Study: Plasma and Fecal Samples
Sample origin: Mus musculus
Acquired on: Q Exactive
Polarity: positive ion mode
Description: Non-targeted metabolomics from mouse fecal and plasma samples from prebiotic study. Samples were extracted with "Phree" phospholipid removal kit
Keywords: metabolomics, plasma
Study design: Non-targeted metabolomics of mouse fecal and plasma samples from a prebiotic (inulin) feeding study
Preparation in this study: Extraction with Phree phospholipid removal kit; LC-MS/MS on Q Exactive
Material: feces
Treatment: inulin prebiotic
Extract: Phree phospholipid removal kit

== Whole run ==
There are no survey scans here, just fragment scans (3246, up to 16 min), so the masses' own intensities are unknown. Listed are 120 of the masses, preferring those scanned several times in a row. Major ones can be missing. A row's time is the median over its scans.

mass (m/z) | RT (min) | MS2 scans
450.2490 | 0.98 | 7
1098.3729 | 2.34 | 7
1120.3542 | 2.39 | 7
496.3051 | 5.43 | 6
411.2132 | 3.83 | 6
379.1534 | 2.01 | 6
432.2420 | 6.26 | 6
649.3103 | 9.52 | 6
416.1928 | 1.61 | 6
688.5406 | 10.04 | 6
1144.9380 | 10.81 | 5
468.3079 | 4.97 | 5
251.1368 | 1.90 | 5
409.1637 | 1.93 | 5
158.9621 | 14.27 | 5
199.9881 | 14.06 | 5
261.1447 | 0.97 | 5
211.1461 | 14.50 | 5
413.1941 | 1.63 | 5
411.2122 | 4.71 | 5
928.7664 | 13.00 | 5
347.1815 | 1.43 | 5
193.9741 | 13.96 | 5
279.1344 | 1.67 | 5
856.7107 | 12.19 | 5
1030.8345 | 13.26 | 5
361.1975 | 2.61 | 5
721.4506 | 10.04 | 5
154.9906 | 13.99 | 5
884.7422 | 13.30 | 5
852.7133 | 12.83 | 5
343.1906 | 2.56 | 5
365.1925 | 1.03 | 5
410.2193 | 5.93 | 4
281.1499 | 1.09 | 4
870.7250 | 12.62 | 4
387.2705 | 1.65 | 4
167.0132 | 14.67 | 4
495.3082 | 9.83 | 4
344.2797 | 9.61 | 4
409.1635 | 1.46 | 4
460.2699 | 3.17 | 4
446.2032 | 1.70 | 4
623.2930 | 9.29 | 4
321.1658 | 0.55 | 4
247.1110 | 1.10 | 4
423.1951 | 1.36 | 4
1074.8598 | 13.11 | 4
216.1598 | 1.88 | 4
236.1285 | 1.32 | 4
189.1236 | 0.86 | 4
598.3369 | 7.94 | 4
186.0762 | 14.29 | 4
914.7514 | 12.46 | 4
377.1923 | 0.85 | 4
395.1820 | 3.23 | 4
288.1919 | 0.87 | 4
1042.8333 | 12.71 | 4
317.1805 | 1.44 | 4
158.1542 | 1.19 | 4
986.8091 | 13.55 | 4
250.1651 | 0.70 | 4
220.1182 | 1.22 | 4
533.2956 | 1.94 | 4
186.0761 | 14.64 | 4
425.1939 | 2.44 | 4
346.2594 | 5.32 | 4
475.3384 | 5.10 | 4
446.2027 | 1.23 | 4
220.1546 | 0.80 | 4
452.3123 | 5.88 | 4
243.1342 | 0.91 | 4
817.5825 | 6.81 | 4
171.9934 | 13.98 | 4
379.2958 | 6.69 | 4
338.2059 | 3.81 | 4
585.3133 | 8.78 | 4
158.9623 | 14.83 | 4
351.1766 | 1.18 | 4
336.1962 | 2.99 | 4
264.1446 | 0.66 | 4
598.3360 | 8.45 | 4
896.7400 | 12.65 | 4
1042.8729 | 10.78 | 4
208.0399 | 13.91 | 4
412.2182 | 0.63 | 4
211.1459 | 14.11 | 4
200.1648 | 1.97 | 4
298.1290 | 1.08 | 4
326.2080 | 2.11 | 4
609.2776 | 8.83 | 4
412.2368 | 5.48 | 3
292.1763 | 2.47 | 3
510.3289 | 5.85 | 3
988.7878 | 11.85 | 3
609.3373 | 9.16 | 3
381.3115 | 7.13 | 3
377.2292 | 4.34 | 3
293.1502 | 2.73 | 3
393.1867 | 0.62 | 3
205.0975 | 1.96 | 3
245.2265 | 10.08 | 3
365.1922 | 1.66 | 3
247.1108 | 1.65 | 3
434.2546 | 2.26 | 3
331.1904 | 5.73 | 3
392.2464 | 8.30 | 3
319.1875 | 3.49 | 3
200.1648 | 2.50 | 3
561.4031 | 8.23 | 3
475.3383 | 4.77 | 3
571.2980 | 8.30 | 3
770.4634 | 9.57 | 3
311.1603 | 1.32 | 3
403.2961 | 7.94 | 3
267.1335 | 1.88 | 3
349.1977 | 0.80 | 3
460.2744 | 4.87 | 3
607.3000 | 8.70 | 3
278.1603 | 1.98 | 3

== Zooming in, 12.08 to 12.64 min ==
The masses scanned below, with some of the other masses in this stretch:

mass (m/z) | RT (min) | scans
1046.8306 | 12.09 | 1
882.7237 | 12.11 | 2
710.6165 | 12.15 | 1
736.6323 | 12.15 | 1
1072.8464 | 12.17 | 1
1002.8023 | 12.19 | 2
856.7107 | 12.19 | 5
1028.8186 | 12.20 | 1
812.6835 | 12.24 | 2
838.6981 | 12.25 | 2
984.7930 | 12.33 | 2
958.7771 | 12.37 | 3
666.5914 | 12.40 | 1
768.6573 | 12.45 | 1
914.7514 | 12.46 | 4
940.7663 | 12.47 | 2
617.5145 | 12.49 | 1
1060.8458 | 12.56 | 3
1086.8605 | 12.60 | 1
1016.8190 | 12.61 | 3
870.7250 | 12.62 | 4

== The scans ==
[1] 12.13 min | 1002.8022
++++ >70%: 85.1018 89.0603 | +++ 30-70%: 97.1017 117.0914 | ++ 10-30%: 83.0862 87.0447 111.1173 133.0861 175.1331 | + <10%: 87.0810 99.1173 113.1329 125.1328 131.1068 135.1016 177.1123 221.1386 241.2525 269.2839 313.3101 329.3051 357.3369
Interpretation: Best ion formula, uncertain: C53H112NO15+. Confidence 0.72.
Annotated peaks:
83.0862 C6H11+
85.1018 C6H13+
87.0447 C4H7O2+
87.0810 C5H11O+
97.1017 C7H13+
99.1173 C7H15+
111.1173 C8H15+
113.1329 C8H17+
117.0914 C6H13O2+
125.1328 C9H17+
131.1068 C7H15O2+
135.1016 C6H15O3+
175.1331 C9H19O3+
241.2525 C16H33O+
269.2839 C18H37O+
313.3101 C20H41O2+
329.3051 C20H41O3+
357.3369 C22H45O3+

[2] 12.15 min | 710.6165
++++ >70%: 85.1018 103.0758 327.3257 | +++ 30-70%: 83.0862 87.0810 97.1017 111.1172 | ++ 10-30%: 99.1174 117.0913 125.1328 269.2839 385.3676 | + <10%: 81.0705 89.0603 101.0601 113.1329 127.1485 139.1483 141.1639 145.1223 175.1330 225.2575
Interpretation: Best ion formula, uncertain: C39H84NO9+. Confidence 0.54.
Annotated peaks:
81.0705 C6H9+
83.0862 C6H11+
85.1018 C6H13+
87.0810 C5H11O+
97.1017 C7H13+
99.1174 C7H15+
101.0601 C5H9O2+
103.0758 C5H11O2+
111.1172 C8H15+
113.1329 C8H17+
117.0913 C6H13O2+
125.1328 C9H17+
127.1485 C9H19+
139.1483 C10H19+
141.1639 C10H21+
145.1223 C8H17O2+
175.1330 C9H19O3+
225.2575 C16H33+
269.2839 C18H37O+
327.3257 C21H43O2+
385.3676 C24H49O3+

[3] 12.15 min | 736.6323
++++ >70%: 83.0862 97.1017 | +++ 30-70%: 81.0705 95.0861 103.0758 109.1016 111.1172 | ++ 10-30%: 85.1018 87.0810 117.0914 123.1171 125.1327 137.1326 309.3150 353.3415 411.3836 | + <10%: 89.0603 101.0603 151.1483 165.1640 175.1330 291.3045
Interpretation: Small ions: 165.1640 C12H21+, 151.1483 C11H19+, 137.1326 C10H17+, 125.1327 C9H17+, 123.1171 C9H15+, 117.0914 C6H13O2+, 111.1172 C8H15+, 109.1016 C8H13+, 103.0758 C5H11O2+, 101.0603 C5H9O2+, 97.1017 C7H13+, 95.0861 C7H11+, 89.0603 C4H9O2+, 87.0810 C5H11O+, 85.1018 C6H13+, 83.0862 C6H11+, 81.0705 C6H9+. Tentative formulas, best first: C40H87N3O6P+, score 0.38. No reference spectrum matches.

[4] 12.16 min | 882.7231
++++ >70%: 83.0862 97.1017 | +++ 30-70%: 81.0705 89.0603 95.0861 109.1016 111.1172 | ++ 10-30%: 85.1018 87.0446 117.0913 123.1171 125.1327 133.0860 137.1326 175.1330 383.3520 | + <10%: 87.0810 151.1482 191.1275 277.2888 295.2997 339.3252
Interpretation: Small ions: 151.1482 C11H19+, 137.1326 C10H17+, 133.0860 C6H13O3+, 125.1327 C9H17+, 123.1171 C9H15+, 117.0913 C6H13O2+, 111.1172 C8H15+, 109.1016 C8H13+, 97.1017 C7H13+, 95.0861 C7H11+, 89.0603 C4H9O2+, 87.0810 C5H11O+, 87.0446 C4H7O2+, 85.1018 C6H13+, 83.0862 C6H11+, 81.0705 C6H9+. Often a marker: 89.0603 (polyethylene glycol unit); isomers are possible. No confident formula. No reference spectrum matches.

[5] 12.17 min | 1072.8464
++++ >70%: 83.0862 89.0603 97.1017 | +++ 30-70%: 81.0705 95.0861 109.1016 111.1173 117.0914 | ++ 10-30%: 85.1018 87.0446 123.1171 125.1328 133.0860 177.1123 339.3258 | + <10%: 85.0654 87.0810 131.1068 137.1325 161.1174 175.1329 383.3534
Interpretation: Small ions: 161.1174 C8H17O3+, 137.1325 C10H17+, 133.0860 C6H13O3+, 131.1068 C7H15O2+, 125.1328 C9H17+, 123.1171 C9H15+, 117.0914 C6H13O2+, 111.1173 C8H15+, 109.1016 C8H13+, 97.1017 C7H13+, 95.0861 C7H11+, 89.0603 C4H9O2+, 87.0810 C5H11O+, 87.0446 C4H7O2+, 85.1018 C6H13+, 83.0862 C6H11+, 81.0705 C6H9+. Often a marker: 133.0860 (polyethylene glycol unit), 89.0603 (polyethylene glycol unit); isomers are possible. No confident formula. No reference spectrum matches.

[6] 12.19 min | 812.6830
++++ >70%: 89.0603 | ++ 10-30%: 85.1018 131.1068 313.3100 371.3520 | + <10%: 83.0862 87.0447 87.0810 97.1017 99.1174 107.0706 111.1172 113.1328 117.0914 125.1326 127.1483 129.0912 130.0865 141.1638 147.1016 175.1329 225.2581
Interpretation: Best ion formula, uncertain: C44H94NO11+. Confidence 0.72.
Annotated peaks:
83.0862 C6H11+
85.1018 C6H13+
87.0447 C4H7O2+
97.1017 C7H13+
111.1172 C8H15+
117.0914 C6H13O2+
131.1068 C7H15O2+
147.1016 C7H15O3+
313.3100 C20H41O2+
371.3520 C23H47O3+

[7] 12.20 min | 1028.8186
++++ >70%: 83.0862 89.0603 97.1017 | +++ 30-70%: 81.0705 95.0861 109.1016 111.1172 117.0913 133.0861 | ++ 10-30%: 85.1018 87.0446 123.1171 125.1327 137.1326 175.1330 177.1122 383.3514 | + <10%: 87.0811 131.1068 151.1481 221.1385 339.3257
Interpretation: Small ions: 151.1481 C11H19+, 137.1326 C10H17+, 133.0861 C6H13O3+, 131.1068 C7H15O2+, 125.1327 C9H17+, 123.1171 C9H15+, 117.0913 C6H13O2+, 111.1172 C8H15+, 109.1016 C8H13+, 97.1017 C7H13+, 95.0861 C7H11+, 89.0603 C4H9O2+, 87.0811 C5H11O+, 87.0446 C4H7O2+, 85.1018 C6H13+, 83.0862 C6H11+, 81.0705 C6H9+. Often a marker: 133.0861 (polyethylene glycol unit), 89.0603 (polyethylene glycol unit); isomers are possible. No confident formula. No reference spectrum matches.

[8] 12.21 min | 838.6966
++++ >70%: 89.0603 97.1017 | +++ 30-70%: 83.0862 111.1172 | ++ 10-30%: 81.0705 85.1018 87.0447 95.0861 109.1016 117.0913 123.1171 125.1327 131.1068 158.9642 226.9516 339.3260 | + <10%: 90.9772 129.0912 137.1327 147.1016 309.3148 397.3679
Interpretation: Best ion formula, uncertain: C53H92NO6+. This spectrum alone may not be enough to confirm it. Confidence 0.55.
Annotated peaks:
81.0705 C6H9+
83.0862 C6H11+
85.1018 C6H13+
87.0447 C4H7O2+
95.0861 C7H11+
97.1017 C7H13+
109.1016 C8H13+
111.1172 C8H15+
117.0913 C6H13O2+
123.1171 C9H15+
125.1327 C9H17+
129.0912 C7H13O2+
131.1068 C7H15O2+
137.1327 C10H17+
147.1016 C7H15O3+
309.3148 C21H41O+
339.3260 C22H43O2+
397.3679 C25H49O3+

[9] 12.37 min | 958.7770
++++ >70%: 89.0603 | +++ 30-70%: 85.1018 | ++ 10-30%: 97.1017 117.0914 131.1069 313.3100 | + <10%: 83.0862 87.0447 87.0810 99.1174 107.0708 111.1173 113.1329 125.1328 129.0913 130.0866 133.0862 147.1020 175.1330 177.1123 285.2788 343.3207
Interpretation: Ion C51H108NO14+, likely [M+NH4]+ of C51H104O14; structure open. Confidence 0.72.
Annotated peaks:
83.0862 C6H11+
85.1018 C6H13+
87.0447 C4H7O2+
97.1017 C7H13+
99.1174 C7H15+
111.1173 C8H15+
117.0914 C6H13O2+
131.1069 C7H15O2+
285.2788 C18H37O2+
313.3100 C20H41O2+
343.3207 C21H43O3+

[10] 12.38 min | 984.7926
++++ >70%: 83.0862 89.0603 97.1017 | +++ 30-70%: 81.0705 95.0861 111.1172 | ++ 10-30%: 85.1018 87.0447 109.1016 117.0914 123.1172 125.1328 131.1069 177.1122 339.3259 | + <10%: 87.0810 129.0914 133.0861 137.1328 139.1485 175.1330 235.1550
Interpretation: Best ion formula, uncertain: C53H110NO14+. This ion alone may not settle the call. Confidence 0.67.
Annotated peaks:
81.0705 C6H9+
83.0862 C6H11+
85.1018 C6H13+
87.0447 C4H7O2+
87.0810 C5H11O+
95.0861 C7H11+
97.1017 C7H13+
109.1016 C8H13+
111.1172 C8H15+
117.0914 C6H13O2+
123.1172 C9H15+
125.1328 C9H17+
131.1069 C7H15O2+
137.1328 C10H17+
175.1330 C9H19O3+
235.1550 C11H23O5+
339.3259 C22H43O2+

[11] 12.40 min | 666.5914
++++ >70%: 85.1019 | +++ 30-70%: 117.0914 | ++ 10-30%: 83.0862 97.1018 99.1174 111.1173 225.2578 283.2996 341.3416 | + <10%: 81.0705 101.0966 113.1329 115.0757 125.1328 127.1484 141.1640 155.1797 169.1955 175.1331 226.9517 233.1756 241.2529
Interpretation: Small ions: 155.1797 C11H23+, 141.1640 C10H21+, 127.1484 C9H19+, 125.1328 C9H17+, 117.0914 C6H13O2+, 113.1329 C8H17+, 111.1173 C8H15+, 99.1174 C7H15+, 97.1018 C7H13+, 85.1019 C6H13+, 83.0862 C6H11+. No confident formula. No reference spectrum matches.

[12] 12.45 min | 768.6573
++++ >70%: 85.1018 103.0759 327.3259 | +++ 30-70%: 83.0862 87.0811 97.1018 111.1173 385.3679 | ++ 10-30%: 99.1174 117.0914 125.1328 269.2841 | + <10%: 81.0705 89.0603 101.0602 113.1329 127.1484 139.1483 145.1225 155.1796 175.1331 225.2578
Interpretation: Ion C42H90NO10+, likely [M+NH4]+ of C42H86O10; structure open. Confidence 0.81. Likely class: Organooxygen compounds.
Structure candidates for C42H86O10 [M+NH4]+, most likely first:
CCCCCCCCCCCCCCCCOCCOCC(C)OCC(C)OCC(C)OCC(C)OCC(C)OCC(C)OCC(C)OCC(C)O (in silico): 13%
other: 87%
Annotated peaks:
81.0705 C6H9+
83.0862 C6H11+
85.1018 C6H13+
87.0811 C5H11O+
97.1018 C7H13+
99.1174 C7H15+
101.0602 C5H9O2+
103.0759 C5H11O2+
111.1173 C8H15+
113.1329 C8H17+
117.0914 C6H13O2+
125.1328 C9H17+
127.1484 C9H19+
139.1483 C10H19+
145.1225 C8H17O2+
175.1331 C9H19O3+
225.2578 C16H33+
269.2841 C18H37O+
327.3259 C21H43O2+
385.3679 C24H49O3+

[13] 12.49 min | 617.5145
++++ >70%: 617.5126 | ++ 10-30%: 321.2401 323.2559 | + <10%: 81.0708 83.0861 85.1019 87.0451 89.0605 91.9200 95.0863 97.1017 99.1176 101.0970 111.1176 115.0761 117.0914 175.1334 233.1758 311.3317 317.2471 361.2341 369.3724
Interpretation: Small ions: 117.0914 C6H13O2+, 115.0761 C6H11O2+, 111.1176 C8H15+, 101.0970 C6H13O+, 99.1176 C7H15+, 97.1017 C7H13+, 95.0863 C7H11+, 89.0605 C4H9O2+, 85.1019 C6H13+, 83.0861 C6H11+. No confident formula. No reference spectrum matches.

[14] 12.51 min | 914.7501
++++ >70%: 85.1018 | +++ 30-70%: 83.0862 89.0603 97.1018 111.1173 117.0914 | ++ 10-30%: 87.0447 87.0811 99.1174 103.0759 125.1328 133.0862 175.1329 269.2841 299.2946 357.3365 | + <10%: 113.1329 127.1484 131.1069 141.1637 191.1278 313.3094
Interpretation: Ion C49H104NO13+, likely [M+NH4]+ of C49H100O13; structure open. Confidence 0.79.
Annotated peaks:
83.0862 C6H11+
85.1018 C6H13+
87.0447 C4H7O2+
87.0811 C5H11O+
97.1018 C7H13+
99.1174 C7H15+
103.0759 C5H11O2+
111.1173 C8H15+
113.1329 C8H17+
117.0914 C6H13O2+
125.1328 C9H17+
127.1484 C9H19+
131.1069 C7H15O2+
141.1637 C10H21+
175.1329 C9H19O3+
191.1278 C9H19O4+
269.2841 C18H37O+
299.2946 C19H39O2+
313.3094 C20H41O2+
357.3365 C22H45O3+

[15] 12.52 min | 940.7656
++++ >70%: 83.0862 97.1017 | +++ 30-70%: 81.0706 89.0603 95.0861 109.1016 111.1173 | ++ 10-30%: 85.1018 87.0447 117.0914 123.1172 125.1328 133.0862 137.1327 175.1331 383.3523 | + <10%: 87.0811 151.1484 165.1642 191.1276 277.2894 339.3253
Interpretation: Best ion formula, uncertain: C51H106NO13+. This ion alone may not settle the call. Confidence 0.59.
Annotated peaks:
81.0706 C6H9+
83.0862 C6H11+
85.1018 C6H13+
87.0447 C4H7O2+
87.0811 C5H11O+
95.0861 C7H11+
97.1017 C7H13+
109.1016 C8H13+
111.1173 C8H15+
117.0914 C6H13O2+
123.1172 C9H15+
125.1328 C9H17+
137.1327 C10H17+
151.1484 C11H19+
165.1642 C12H21+
175.1331 C9H19O3+
191.1276 C9H19O4+
277.2894 C20H37+
339.3253 C22H43O2+
383.3523 C24H47O3+

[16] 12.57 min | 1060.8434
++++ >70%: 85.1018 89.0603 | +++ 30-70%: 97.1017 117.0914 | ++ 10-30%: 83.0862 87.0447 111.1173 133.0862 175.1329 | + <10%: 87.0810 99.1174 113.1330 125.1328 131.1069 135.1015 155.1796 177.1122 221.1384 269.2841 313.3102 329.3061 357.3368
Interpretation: Ion C56H118NO16+, likely [M+NH4]+ of C56H114O16; structure open. Confidence 0.81.
Annotated peaks:
83.0862 C6H11+
85.1018 C6H13+
87.0447 C4H7O2+
87.0810 C5H11O+
97.1017 C7H13+
99.1174 C7H15+
111.1173 C8H15+
113.1330 C8H17+
117.0914 C6H13O2+
125.1328 C9H17+
131.1069 C7H15O2+
175.1329 C9H19O3+
269.2841 C18H37O+
313.3102 C20H41O2+
329.3061 C20H41O3+
357.3368 C22H45O3+

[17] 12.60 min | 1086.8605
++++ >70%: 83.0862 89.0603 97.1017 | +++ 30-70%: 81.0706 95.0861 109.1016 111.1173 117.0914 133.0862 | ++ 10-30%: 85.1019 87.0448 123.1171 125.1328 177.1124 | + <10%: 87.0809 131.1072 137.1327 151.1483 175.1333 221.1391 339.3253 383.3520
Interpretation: Best ion formula, uncertain: C58H120NO16+. This ion alone may not settle the call. Confidence 0.65.
Annotated peaks:
81.0706 C6H9+
83.0862 C6H11+
85.1019 C6H13+
87.0448 C4H7O2+
87.0809 C5H11O+
95.0861 C7H11+
97.1017 C7H13+
109.1016 C8H13+
111.1173 C8H15+
117.0914 C6H13O2+
123.1171 C9H15+
125.1328 C9H17+
131.1072 C7H15O2+
137.1327 C10H17+
151.1483 C11H19+
175.1333 C9H19O3+
339.3253 C22H43O2+
383.3520 C24H47O3+

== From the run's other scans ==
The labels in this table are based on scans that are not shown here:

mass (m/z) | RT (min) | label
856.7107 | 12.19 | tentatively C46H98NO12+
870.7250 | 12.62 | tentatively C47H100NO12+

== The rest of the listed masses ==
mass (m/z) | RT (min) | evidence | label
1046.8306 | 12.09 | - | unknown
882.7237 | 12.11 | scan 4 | unknown
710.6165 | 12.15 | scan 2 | tentatively C39H84NO9+
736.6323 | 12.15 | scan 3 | unknown
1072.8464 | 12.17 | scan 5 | unknown
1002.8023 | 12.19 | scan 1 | tentatively C53H112NO15+
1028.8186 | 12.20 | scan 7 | unknown
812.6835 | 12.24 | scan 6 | tentatively C44H94NO11+
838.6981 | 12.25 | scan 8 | tentatively C53H92NO6+
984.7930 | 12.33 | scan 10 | tentatively C53H110NO14+
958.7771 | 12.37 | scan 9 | probably C51H104O14 [M+NH4]+
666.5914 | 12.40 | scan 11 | unknown
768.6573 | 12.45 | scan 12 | probably C42H86O10 [M+NH4]+
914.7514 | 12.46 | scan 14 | probably C49H100O13 [M+NH4]+
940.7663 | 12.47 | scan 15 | tentatively C51H106NO13+
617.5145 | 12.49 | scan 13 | unknown
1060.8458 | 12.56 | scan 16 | probably C56H114O16 [M+NH4]+
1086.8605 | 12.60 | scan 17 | tentatively C58H120NO16+
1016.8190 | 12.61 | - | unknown